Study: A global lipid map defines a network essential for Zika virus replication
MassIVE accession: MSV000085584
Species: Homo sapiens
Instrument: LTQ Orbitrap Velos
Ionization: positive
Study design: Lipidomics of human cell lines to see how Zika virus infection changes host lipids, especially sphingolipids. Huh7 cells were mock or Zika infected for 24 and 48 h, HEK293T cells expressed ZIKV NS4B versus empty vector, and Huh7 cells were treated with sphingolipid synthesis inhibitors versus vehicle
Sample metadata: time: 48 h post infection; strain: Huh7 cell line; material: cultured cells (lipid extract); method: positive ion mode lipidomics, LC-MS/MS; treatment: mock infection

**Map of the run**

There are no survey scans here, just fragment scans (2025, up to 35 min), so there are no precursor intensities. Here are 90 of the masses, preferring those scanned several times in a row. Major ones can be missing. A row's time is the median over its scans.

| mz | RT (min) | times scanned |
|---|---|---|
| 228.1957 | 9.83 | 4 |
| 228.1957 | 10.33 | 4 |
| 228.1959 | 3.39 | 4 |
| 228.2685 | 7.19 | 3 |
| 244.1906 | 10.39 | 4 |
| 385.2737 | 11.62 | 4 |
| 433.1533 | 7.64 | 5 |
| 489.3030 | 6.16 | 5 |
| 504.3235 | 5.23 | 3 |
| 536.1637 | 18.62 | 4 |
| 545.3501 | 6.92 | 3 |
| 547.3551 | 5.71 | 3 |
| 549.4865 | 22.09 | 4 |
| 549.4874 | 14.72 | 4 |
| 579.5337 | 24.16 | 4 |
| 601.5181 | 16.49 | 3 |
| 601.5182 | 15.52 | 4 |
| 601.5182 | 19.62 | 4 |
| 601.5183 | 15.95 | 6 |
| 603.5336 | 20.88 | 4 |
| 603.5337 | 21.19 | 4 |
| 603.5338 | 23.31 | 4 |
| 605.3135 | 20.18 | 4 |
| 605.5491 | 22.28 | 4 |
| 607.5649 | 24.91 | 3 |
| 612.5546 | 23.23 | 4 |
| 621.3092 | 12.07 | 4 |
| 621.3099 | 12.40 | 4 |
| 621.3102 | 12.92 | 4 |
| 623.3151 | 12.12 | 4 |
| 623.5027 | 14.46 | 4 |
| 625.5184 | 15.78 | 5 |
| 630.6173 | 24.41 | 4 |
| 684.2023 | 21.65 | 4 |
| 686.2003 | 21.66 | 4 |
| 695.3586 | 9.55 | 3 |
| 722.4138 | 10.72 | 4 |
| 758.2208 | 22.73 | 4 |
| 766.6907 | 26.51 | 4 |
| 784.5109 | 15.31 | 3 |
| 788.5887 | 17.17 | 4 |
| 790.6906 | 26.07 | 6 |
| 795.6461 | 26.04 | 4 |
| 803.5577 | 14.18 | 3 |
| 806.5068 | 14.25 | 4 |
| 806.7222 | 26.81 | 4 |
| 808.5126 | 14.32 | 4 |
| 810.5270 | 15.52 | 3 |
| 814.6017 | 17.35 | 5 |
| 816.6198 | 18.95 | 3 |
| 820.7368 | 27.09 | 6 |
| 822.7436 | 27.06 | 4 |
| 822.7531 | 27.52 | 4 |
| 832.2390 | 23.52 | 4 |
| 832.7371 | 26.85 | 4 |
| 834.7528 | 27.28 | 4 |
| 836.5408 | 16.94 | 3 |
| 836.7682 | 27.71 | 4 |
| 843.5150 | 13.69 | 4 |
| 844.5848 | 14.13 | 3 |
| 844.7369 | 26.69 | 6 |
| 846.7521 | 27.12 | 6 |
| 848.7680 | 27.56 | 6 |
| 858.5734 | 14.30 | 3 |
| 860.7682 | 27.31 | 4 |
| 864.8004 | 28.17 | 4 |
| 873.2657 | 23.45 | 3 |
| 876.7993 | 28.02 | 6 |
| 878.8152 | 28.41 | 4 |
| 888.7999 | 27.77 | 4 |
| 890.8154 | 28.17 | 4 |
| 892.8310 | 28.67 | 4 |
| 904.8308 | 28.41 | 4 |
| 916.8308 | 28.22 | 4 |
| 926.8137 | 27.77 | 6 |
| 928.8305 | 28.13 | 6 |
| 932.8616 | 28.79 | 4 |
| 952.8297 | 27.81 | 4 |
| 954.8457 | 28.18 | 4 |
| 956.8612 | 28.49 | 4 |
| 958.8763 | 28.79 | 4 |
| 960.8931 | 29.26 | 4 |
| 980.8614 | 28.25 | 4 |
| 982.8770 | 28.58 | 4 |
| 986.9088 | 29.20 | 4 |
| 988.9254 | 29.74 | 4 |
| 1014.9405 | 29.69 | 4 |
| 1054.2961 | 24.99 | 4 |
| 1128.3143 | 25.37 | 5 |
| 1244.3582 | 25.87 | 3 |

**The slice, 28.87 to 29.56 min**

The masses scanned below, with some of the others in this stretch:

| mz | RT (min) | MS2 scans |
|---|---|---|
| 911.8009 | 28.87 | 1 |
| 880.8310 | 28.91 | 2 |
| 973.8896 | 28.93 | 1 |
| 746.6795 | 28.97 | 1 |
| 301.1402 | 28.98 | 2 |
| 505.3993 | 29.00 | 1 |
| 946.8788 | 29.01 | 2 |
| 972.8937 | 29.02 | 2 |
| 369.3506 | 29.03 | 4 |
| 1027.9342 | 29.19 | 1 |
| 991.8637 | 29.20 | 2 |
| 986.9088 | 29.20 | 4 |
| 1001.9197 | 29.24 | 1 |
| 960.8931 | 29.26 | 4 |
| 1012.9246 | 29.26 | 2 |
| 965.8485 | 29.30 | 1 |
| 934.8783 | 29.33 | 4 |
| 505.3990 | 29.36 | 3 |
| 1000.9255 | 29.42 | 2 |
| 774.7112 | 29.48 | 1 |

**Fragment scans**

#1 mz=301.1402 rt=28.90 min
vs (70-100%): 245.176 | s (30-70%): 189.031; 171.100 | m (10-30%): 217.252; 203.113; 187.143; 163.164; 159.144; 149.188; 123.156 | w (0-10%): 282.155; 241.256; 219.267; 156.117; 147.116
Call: Best ion formula, uncertain: C16H22NaO4+. This scan alone may not settle the call.

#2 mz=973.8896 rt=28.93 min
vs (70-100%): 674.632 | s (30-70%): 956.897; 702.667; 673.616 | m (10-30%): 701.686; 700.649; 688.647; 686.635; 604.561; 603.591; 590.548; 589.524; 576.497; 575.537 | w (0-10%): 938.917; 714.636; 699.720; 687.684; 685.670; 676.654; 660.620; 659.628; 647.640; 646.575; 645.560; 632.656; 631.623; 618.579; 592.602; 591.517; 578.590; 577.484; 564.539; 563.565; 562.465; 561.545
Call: Best ion formula, uncertain: C61H117N2O6+. This ion alone may not settle the call.
Peaks: 576.497: C36H66NO4+; 577.484: C36H65O5+; 578.590: C38H76NO2+; 590.548: C38H72NO3+; 592.602: C39H78NO2+; 618.579: C40H76NO3+; 646.575: C41H76NO4+; 673.616: C44H81O4+; 686.635: C44H82N2O3+•; 700.649: C45H84N2O3+•; 714.636: C46H84NO4+

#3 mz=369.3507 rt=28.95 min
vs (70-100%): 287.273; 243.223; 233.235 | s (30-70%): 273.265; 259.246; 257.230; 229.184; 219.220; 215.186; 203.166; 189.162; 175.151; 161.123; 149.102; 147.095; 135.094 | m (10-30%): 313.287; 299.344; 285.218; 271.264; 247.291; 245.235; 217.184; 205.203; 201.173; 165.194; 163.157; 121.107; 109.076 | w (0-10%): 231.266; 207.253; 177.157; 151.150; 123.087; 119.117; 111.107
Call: Best ion formula, uncertain: C27H45+. This scan alone may not settle the call. Much of the strong signal is not assigned to this ion.

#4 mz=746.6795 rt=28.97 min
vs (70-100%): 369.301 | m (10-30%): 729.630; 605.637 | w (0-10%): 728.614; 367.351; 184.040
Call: Best ion formula, uncertain: C51H88NO2+. This scan alone may not settle the call.
Peaks: 369.301: C25H39NO+•

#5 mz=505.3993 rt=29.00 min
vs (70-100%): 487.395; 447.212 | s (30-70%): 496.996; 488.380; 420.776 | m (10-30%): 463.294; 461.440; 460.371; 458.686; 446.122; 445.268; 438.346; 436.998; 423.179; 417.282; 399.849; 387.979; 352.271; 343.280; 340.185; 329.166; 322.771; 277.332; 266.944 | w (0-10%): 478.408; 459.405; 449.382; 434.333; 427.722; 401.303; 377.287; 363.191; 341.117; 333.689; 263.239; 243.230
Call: Best ion formula, uncertain: C30H53N2O4+. Much of the strong signal is not assigned to this ion.

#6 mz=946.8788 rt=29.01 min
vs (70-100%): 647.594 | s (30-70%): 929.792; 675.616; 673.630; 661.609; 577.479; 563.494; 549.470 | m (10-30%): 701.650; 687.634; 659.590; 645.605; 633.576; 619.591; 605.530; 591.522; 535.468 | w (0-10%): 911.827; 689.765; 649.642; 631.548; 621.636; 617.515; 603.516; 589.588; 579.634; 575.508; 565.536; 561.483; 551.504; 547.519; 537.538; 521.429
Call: Ion formula C60H116NO6+; adduct and structure open.

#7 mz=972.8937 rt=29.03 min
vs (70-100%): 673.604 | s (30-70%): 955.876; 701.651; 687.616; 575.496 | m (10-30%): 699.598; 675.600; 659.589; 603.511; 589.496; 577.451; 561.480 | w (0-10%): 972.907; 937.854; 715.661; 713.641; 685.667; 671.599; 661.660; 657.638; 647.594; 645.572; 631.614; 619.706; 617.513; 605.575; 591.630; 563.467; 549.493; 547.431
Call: Ion formula C62H118NO6+; adduct and structure open.

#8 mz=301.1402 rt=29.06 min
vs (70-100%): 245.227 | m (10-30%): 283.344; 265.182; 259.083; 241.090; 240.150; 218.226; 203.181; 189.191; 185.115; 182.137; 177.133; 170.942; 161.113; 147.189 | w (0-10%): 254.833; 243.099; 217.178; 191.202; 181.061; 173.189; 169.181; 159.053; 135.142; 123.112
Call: Best ion formula, uncertain: C16H22NaO4+. This scan alone may not settle the call.

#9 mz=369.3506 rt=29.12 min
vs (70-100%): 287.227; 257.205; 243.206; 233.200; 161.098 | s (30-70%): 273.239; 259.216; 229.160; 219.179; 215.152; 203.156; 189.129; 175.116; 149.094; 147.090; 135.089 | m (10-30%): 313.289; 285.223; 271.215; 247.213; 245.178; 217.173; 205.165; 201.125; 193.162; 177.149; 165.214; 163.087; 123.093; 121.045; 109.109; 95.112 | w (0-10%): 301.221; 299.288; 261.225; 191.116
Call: Ion formula C27H45+; adduct and structure open. This scan alone may not settle the call. Much of the strong signal is not assigned to this ion.

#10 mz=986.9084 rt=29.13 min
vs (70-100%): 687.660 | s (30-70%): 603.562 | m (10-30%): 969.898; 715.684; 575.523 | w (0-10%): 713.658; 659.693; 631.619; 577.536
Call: Best ion formula, uncertain: C63H120NO6+.

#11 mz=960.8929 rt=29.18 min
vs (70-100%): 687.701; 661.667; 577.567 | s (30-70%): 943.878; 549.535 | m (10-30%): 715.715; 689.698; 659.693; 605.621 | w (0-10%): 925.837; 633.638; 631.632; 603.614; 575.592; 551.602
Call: Ion formula C61H118NO6+; adduct and structure open. This scan alone may not settle the call.

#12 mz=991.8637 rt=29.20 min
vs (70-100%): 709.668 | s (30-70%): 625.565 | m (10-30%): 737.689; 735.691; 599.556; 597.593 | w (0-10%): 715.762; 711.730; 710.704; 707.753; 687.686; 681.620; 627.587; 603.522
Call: Best ion formula, uncertain: C63H116NaO6+.
Peaks: 597.593: C40H78NaO+; 709.668: C45H89O5+

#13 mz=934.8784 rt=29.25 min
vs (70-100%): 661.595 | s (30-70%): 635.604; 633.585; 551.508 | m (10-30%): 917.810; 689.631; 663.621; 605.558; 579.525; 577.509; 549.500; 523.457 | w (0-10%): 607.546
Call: Ion formula C59H116NO6+; adduct and structure open.

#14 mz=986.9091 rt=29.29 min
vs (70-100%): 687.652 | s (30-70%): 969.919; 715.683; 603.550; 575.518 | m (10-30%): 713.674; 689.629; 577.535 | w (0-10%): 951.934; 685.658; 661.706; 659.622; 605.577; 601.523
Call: Best ion formula, uncertain: C63H120NO6+.
Peaks: 687.652: C42H87O6+; 689.629: C44H83NO4+•

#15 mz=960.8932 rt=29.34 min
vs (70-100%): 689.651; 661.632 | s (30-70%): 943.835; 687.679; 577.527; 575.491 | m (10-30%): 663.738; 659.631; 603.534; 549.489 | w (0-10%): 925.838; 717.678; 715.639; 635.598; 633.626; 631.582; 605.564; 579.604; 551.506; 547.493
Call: Ion formula C61H118NO6+; adduct and structure open.

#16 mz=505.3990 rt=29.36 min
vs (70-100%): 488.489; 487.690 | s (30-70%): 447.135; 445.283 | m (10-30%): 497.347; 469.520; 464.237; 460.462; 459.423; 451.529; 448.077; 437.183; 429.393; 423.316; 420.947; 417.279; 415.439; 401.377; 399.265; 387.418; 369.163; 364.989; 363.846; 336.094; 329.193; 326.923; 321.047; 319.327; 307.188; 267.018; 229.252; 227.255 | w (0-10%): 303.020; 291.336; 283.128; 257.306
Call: Best ion formula, uncertain: C30H53N2O4+. This scan alone may not settle the call. Much of the strong signal is not assigned to this ion.

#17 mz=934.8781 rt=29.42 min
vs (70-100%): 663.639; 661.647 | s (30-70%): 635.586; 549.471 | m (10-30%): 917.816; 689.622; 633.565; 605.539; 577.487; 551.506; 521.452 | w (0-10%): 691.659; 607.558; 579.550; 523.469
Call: Ion formula C59H116NO6+; adduct and structure open.

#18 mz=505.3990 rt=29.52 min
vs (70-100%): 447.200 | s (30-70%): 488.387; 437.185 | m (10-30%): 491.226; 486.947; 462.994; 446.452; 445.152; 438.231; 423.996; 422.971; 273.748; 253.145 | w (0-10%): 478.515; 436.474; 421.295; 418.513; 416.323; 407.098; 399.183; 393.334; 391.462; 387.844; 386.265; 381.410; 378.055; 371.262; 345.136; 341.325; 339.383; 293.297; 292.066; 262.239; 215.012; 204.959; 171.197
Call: Best ion formula, uncertain: C30H53N2O4+. This scan alone may not settle the call. Much of the strong signal is not assigned to this ion.

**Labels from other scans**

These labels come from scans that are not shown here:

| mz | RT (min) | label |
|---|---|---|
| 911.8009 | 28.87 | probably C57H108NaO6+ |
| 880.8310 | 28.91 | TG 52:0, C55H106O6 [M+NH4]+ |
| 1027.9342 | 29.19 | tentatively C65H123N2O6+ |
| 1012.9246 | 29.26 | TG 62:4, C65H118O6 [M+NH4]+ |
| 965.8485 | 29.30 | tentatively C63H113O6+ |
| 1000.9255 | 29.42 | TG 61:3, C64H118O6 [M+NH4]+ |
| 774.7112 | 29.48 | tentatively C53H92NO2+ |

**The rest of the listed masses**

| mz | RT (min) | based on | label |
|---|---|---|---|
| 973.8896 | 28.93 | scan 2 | tentatively C61H117N2O6+ |
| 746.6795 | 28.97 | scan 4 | tentatively C51H88NO2+ |
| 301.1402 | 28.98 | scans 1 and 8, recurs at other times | tentatively C16H22NaO4+ (perhaps background, or a peak's tail) |
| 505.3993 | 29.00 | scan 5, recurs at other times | tentatively C30H53N2O4+ (the spectrum may be mixed) (perhaps background, or a peak's tail) |
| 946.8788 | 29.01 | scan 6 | probably C60H116NO6+ |
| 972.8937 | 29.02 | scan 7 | probably C62H118NO6+ |
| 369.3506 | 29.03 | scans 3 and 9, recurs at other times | tentatively C27H45+ (the spectrum may be mixed) (perhaps background, or a peak's tail) |
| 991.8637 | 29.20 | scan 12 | tentatively C63H116NaO6+ |
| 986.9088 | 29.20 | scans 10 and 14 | tentatively C63H120NO6+ |
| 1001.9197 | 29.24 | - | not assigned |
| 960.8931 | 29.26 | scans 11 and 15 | probably C61H118NO6+ |
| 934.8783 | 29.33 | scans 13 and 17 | probably C59H116NO6+ |
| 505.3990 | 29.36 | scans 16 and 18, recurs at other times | tentatively C30H53N2O4+ (the spectrum may be mixed) (perhaps background, or a peak's tail) |